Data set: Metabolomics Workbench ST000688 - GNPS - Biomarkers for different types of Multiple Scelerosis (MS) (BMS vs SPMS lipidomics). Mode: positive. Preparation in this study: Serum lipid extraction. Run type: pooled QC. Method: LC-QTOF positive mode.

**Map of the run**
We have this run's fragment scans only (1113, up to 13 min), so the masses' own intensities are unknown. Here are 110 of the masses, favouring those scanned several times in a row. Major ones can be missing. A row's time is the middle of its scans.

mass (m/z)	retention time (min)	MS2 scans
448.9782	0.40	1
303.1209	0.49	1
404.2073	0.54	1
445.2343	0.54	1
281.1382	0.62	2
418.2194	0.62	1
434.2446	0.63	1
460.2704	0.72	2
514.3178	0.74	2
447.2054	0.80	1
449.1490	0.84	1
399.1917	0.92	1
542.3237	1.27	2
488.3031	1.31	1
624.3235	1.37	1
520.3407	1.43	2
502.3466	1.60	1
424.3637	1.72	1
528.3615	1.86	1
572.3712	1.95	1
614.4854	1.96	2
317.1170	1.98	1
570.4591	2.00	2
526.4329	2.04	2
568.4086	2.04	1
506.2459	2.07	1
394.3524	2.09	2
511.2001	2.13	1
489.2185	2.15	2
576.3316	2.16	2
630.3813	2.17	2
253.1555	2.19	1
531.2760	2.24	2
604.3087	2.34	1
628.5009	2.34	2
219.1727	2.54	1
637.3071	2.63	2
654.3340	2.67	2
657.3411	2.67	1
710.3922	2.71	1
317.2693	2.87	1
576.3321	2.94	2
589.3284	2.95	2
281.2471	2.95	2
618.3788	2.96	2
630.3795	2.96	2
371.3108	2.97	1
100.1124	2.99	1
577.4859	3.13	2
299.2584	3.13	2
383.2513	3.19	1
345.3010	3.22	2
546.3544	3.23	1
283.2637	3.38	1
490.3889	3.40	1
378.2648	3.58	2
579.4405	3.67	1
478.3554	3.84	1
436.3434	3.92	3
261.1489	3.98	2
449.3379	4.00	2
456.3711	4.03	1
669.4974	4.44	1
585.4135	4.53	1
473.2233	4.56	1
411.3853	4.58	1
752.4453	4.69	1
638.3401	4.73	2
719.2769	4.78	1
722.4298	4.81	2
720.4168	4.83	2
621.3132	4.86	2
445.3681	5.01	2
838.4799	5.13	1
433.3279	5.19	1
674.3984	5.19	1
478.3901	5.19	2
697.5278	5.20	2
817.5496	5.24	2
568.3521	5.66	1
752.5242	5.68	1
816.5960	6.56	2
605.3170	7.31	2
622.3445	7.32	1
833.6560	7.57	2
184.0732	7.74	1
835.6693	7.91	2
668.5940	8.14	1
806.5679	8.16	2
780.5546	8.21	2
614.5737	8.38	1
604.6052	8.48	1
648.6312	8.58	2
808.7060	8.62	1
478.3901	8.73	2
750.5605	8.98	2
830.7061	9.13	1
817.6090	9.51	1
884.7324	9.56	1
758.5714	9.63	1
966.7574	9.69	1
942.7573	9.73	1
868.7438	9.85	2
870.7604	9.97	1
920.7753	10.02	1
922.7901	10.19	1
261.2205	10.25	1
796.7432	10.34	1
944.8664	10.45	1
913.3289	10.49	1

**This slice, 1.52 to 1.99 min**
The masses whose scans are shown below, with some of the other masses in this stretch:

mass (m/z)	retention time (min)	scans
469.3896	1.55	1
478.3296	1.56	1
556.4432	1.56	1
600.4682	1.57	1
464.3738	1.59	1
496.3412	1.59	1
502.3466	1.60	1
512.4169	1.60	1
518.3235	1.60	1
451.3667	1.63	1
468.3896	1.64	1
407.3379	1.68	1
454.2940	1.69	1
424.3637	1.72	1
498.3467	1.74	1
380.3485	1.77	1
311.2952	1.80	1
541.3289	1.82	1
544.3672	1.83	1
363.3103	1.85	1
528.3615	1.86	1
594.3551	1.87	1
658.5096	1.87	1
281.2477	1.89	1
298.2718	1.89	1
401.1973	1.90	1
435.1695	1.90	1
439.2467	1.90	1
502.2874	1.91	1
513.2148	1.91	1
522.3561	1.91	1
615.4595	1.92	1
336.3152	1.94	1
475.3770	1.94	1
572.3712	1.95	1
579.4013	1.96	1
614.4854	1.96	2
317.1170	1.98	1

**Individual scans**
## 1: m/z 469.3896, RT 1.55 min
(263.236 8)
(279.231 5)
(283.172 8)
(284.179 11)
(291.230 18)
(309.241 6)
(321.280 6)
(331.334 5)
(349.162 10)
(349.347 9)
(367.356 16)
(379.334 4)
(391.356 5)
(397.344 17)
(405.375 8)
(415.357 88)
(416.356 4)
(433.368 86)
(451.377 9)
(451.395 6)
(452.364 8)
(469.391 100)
Likely formula C28H52O5 ([M+H]+, ion C28H53O5+). (p = 0.85).
Fragment ions:
469.391 precursor
451.377 C28H51O4+ (H2O lost)
433.368 C28H49O3+ (2 H2O lost)
415.357 C28H47O2+ (3 H2O lost)
405.375 C27H49O2+ (CH2O2 + H2O lost)
397.344 C28H45O+
391.356 C26H47O2+ (C2H6O3 lost)
379.334 C28H43+
367.356 C24H47O2+
349.347 C24H45O+
331.334 C24H43+
321.280 C21H37O2+
309.241 C19H33O3+
279.231 C18H31O2+
263.236 C18H31O+

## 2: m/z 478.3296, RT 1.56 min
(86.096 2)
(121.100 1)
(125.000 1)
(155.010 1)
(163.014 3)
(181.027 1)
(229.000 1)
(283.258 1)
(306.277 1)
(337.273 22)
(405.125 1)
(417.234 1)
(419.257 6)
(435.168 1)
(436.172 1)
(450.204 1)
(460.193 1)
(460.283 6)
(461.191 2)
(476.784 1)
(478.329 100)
A weak lead: LPC 16:0, C24H50NO7P, [M+H-H2O]+. This ion alone may not settle the call. (p = 0.53).
Fragment ions:
478.329 precursor
419.257 C21H40O6P+ (C3H9N lost)
337.273 C21H37O3+
306.277 C20H36NO+
163.014 C5H8O4P+
125.000 C2H6O4P+
86.096 C5H12N+

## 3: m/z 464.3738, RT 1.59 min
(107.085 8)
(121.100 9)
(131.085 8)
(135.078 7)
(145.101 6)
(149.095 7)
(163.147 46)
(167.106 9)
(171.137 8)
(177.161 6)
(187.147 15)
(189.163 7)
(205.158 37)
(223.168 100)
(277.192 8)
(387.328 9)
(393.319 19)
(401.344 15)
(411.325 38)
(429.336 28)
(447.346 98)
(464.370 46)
Likely formula C28H46O4 ([M+NH4]+, ion C28H50NO4+). (p = 0.77).
Fragment ions:
464.370 precursor
447.346 C28H47O4+ (NH3 lost)
429.336 C28H45O3+ (H2O + NH3 lost)
411.325 C28H43O2+ (2 H2O + NH3 lost)
387.328 C26H43O2+ (C2H7NO2 lost)
223.168 C14H23O2+
205.158 C14H21O+
189.163 C14H21+
187.147 C14H19+
171.137 C10H19O2+
167.106 C10H15O2+
163.147 C12H19+
149.095 C10H13O+
145.101 C11H13+
131.085 C10H11+
121.100 C9H13+
107.085 C8H11+

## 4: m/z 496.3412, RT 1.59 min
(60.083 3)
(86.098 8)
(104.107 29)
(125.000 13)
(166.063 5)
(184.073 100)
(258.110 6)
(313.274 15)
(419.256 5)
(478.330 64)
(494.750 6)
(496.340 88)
LPC 16:0, C24H50NO7P, [M+H]+; lysophosphatidylcholine by its class-specific fragments.
Fragment ions:
496.340 precursor
478.330 C24H49NO6P+ (H2O lost)
419.256 C21H40O6P+
313.274 C19H37O3+
184.073 C5H15NO4P+
166.063 C5H13NO3P+
125.000 C2H6O4P+
104.107 C5H14NO+
86.098 C5H12N+

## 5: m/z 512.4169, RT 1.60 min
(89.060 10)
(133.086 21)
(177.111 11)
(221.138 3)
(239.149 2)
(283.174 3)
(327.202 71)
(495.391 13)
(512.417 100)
Likely formula C26H54O8 ([M+NH4]+, ion C26H58NO8+). (p = 0.97). Class: Organooxygen compounds.
Fragment ions:
512.417 precursor
495.391 C26H55O8+ (NH3 lost)
327.202 C14H31O8+
283.174 C12H27O7+
177.111 C8H17O4+
133.086 C6H13O3+
89.060 C4H9O2+
Ranked candidates for C26H54O8 [M+NH4]+:
18% Dodecylheptaglycol, CCCCCCCCCCCCOCCOCCOCCOCCOCCOCCOCCO
7% CCCCCCCCCCC(C)OCCOCCOCCOCCOCCOCCOCCO (in silico)
6% CCCCCCCC(CCCC)OCCOCCOCCOCCOCCOCCOCCO
69% other

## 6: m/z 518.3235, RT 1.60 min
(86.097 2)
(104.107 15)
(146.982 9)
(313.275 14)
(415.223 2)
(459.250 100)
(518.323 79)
Comes out with scan 4, and together they fit one molecule, C24H50NO7P, as [M+H]+ there and [M+Na]+ here. LPC 16:0, C24H50NO7P, [M+Na]+ (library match). The spectrum gives chain length, not branching or attachment site. Belongs to lysophosphatidylcholine.
Fragment ions:
518.323 precursor
459.250 C21H41NaO7P+ (C3H9N lost)
146.982 C2H5NaO4P+
104.107 C5H14NO+
86.097 C5H12N+

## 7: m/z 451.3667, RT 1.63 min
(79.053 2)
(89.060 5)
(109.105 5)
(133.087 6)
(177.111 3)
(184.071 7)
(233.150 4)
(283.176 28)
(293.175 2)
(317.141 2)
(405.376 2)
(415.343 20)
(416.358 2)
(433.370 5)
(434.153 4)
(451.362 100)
Composition C24H51O7+; not identified further. This ion alone may not settle the call. (p = 0.93).
Fragment ions:
451.362 precursor
415.343 C24H47O5+ (2 H2O lost)
283.176 C12H27O7+
79.053 C6H7+

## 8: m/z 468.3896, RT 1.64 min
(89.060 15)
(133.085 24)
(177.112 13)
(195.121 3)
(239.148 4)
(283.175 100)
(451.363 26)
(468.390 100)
Likely formula C24H50O7 ([M+NH4]+, ion C24H54NO7+). (p = 0.98). Class: Organooxygen compounds.
Fragment ions:
468.390 precursor
451.363 C24H51O7+ (NH3 lost)
283.175 C12H27O7+
239.148 C10H23O6+
Ranked candidates for C24H50O7 [M+NH4]+:
45% Hexaethylene glycol monododecyl ether, CCCCCCCCCCCCOCCOCCOCCOCCOCCOCCO
4% CCCCCCCCCCC(C)OCCOCCOCCOCCOCCOCCO (in silico)
3% CCCCCCCC(CCCC)OCCOCCOCCOCCOCCOCCO
48% other

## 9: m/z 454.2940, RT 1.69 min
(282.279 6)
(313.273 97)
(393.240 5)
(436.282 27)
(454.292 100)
Lipid: LPE 16:0 (C21H44NO7P, [M+H]+).
Fragment ions:
454.292 precursor
436.282 C21H43NO6P+ (H2O lost)
393.240 C19H38O6P+ (C2H7NO lost)
313.273 C19H37O3+
282.279 C18H36NO+

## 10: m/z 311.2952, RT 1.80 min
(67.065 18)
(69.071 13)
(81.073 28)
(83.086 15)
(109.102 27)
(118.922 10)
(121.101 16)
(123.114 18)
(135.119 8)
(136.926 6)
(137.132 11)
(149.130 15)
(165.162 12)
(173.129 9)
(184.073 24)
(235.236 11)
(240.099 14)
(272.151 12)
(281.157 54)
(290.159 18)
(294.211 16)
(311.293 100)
Low-mass fragments fit 137.132 C10H17+, 109.102 C8H13+, 83.086 C6H11+, 69.071 C5H9+. No confident formula. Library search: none.

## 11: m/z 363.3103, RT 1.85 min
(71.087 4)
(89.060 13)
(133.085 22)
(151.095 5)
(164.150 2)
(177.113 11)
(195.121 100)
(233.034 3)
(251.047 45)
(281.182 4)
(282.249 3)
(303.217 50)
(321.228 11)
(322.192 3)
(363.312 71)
Likely formula C20H42O5 ([M+H]+, ion C20H43O5+). (p = 0.93). Class: Organooxygen compounds.
Fragment ions:
363.312 precursor
195.121 C8H19O5+
151.095 C6H15O4+
Ranked candidates for C20H42O5 [M+H]+:
49% 3,6,9,12-Tetraoxatetracosan-1-ol, CCCCCCCCCCCCOCCOCCOCCOCCO
51% other

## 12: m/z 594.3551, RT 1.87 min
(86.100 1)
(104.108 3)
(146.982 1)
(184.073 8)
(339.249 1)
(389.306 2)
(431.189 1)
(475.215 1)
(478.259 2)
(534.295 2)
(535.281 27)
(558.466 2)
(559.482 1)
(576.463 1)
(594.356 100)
Probably LPC 22:4, C30H54NO7P, as [M+Na]+. (p = 0.88).
Fragment ions:
594.356 precursor
535.281 C27H45NaO7P+ (C3H9N lost)
534.295 C27H46NNaO6P+ (C3H8O lost)
389.306 C25H41O3+

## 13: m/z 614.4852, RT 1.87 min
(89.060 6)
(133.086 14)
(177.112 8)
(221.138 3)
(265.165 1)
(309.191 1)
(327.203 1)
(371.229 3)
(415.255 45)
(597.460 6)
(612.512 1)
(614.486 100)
Likely formula C31H64O10 ([M+NH4]+, ion C31H68NO10+). (p = 0.85).
Fragment ions:
614.486 precursor
597.460 C31H65O10+ (NH3 lost)
415.255 C18H39O10+
371.229 C16H35O9+
221.138 C10H21O5+
177.112 C8H17O4+
133.086 C6H13O3+
89.060 C4H9O2+
Ranked candidates for C31H64O10 [M+NH4]+:
5% CCCCCCCCCCCCCOCCOCCOCCOCCOCCOCCOCCOCCOCCO
5% CCCCCCCC(CCCCC)OCCOCCOCCOCCOCCOCCOCCOCCOCCO
3% CCCCCCCCCCCC(C)OCCOCCOCCOCCOCCOCCOCCOCCOCCO (in silico)
87% other

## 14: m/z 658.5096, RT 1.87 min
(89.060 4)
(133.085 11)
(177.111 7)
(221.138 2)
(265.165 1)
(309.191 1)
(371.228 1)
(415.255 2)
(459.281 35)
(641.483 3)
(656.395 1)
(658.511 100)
Likely formula C33H68O11 ([M+NH4]+, ion C33H72NO11+). (p = 0.71).
Fragment ions:
658.511 precursor
641.483 C33H69O11+ (NH3 lost)
459.281 C20H43O11+
415.255 C18H39O10+
265.165 C12H25O6+
221.138 C10H21O5+
177.111 C8H17O4+
133.085 C6H13O3+
89.060 C4H9O2+
Ranked candidates for C33H68O11 [M+NH4]+:
28% CCCCCCCCCCCC(C)OCCOCCOCCOCCOCCOCCOCCOCCOCCOCCO
10% C13-Alcohol-10-ethoxylate, CCCCCCCCCCCCCOCCOCCOCCOCCOCCOCCOCCOCCOCCOCCO
62% other

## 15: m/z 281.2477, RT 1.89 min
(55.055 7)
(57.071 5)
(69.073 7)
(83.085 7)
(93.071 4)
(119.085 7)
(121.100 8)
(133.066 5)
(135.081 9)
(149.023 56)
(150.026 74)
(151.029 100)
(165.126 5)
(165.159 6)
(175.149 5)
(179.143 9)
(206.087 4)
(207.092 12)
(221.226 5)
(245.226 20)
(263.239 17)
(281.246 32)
Ion formula probably C18H33O2+. This ion alone may not settle the call. Much of the strong signal is not assigned to this ion.

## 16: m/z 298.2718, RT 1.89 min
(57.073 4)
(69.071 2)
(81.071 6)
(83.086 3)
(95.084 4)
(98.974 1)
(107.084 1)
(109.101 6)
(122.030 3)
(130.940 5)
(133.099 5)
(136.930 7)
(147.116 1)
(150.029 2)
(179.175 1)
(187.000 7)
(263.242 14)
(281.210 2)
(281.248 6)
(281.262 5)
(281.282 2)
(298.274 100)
Low-mass fragments fit 109.101 C8H13+, 83.086 C6H11+, 69.071 C5H9+. No confident formula. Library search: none.

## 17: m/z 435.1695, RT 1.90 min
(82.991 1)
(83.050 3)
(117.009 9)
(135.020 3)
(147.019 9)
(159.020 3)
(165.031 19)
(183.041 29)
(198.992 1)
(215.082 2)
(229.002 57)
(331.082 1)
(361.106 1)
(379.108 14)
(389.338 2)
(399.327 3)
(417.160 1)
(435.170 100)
Likely formula C19H32O7P2 ([M+H]+, ion C19H33O7P2+). (p = 0.95). Class: Benzene and substituted derivatives.
Fragment ions:
435.170 precursor
379.108 C15H25O7P2+ (C4H8 lost)
229.002 C5H11O6P2+
165.031 C5H10O4P+
159.020 C6H8O3P+
147.019 C5H8O3P+
135.020 C4H8O3P+
83.050 C5H7O+
Ranked candidates for C19H32O7P2 [M+H]+:
20% CC(C)(C)c1ccc(OP2OCC(CO)(COP(O)O)CO2)c(C(C)(C)C)c1 (in silico)
80% other

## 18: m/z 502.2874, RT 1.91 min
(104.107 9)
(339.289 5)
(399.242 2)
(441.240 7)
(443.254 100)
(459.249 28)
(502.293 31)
Probably LPE 18:1, C23H46NO7P, as [M+Na]+. (p = 0.78).
Fragment ions:
502.293 precursor
459.249 C21H41NaO7P+ (C2H5N lost)
441.240 C21H39NaO6P+ (C2H7NO lost)
339.289 C21H39O3+
104.107 C5H14NO+

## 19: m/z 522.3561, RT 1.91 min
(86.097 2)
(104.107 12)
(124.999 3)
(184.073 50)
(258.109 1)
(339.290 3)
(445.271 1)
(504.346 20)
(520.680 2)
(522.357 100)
Level 3: LPC 18:1 | C26H52NO7P | [M+H]+.
Fragment ions:
522.357 precursor
504.346 C26H51NO6P+ (H2O lost)
339.290 C21H39O3+
184.073 C5H15NO4P+
124.999 C2H6O4P+
104.107 C5H14NO+
86.097 C5H12N+

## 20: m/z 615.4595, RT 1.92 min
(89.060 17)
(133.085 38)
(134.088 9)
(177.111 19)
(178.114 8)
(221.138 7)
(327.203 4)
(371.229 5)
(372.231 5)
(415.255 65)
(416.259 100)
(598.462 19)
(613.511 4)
Composition C36H64NaO6+; not identified further. This ion alone may not settle the call.

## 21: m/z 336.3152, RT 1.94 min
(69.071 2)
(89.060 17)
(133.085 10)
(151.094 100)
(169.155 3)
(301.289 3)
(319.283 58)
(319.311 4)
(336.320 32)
Ion formula probably C18H42NO4+. This scan alone may not settle the call.

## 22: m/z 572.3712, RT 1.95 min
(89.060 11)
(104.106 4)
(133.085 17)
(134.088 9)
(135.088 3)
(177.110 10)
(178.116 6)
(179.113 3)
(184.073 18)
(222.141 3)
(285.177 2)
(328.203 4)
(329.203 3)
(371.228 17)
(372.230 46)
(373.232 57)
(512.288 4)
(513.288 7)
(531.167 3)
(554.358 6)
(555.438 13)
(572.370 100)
Elutes with scan 12, and together they fit one molecule, C30H54NO7P, as [M+Na]+ there and [M+H]+ here. LPC 22:4, C30H54NO7P, [M+H]+; lysophosphatidylcholine by its class-specific fragments.
Fragment ions:
572.370 precursor
554.358 C30H53NO6P+ (H2O lost)
373.232 C16H38O7P+
372.230 C19H35NO4P+
328.203 C17H31NO3P+
184.073 C5H15NO4P+
104.106 C5H14NO+

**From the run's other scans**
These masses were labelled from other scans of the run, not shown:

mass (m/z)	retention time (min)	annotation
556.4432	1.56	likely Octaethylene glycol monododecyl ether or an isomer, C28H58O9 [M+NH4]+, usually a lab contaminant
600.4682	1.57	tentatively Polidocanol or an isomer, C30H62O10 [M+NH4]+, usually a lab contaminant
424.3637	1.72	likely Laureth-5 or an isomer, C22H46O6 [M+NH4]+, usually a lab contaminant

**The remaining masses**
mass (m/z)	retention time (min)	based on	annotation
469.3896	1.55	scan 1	probably C28H52O5 [M+H]+
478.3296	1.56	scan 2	tentatively LPC 16:0, C24H50NO7P [M+H-H2O]+
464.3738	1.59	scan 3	probably C28H46O4 [M+NH4]+
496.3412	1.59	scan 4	LPC 16:0, C24H50NO7P [M+H]+
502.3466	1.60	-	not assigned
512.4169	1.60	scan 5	probably C26H54O8 [M+NH4]+, in a PEG-type series, so probably a contaminant
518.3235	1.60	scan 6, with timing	probably [M+Na]+ of the molecule that gives 496.3412 (LPC 16:0)
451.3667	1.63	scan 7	probably C24H51O7+
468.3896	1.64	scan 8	probably C24H50O7 [M+NH4]+, in a PEG-type series, so probably a contaminant
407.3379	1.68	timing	probably [M+H]+ of the molecule that gives 424.3637 (likely Laureth-5 or an isomer), usually a lab contaminant
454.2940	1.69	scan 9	LPE 16:0, C21H44NO7P [M+H]+
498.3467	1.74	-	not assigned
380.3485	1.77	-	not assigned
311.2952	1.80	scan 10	not assigned
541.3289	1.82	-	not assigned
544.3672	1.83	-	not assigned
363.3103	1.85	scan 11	probably C20H42O5 [M+H]+
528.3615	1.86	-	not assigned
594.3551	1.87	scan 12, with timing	probably [M+Na]+ of the molecule that gives 572.3712 (LPC 22:4)
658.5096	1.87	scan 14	probably C33H68O11 [M+NH4]+, in a PEG-type series, so probably a contaminant
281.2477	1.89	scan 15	tentatively C18H33O2+ (the spectrum may be mixed)
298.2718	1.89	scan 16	not assigned
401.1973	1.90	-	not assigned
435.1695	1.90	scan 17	probably C19H32O7P2 [M+H]+
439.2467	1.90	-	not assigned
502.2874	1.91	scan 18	likely LPE 18:1, C23H46NO7P [M+Na]+
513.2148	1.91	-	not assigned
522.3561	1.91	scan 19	LPC 18:1, C26H52NO7P [M+H]+
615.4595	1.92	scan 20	probably C36H64NaO6+
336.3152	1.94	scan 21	tentatively C18H42NO4+
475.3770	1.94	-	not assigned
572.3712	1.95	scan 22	LPC 22:4, C30H54NO7P [M+H]+
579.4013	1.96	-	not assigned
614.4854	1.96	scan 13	probably C31H64O10 [M+NH4]+, in a PEG-type series, so probably a contaminant
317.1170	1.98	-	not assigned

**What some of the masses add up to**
- At 1.59 min, 2 masses probably come from one molecule, LPC 16:0 (C24H50NO7P): 496.3412 [M+H]+ and 518.3235 [M+Na]+.
- At 1.72 min, 2 masses probably come from one molecule, likely Laureth-5 or an isomer (C22H46O6), usually a lab contaminant: 424.3637 [M+NH4]+ and 407.3379 [M+H]+.
- At 1.95 min, 2 masses probably come from one molecule, LPC 22:4 (C30H54NO7P): 572.3712 [M+H]+ and 594.3551 [M+Na]+.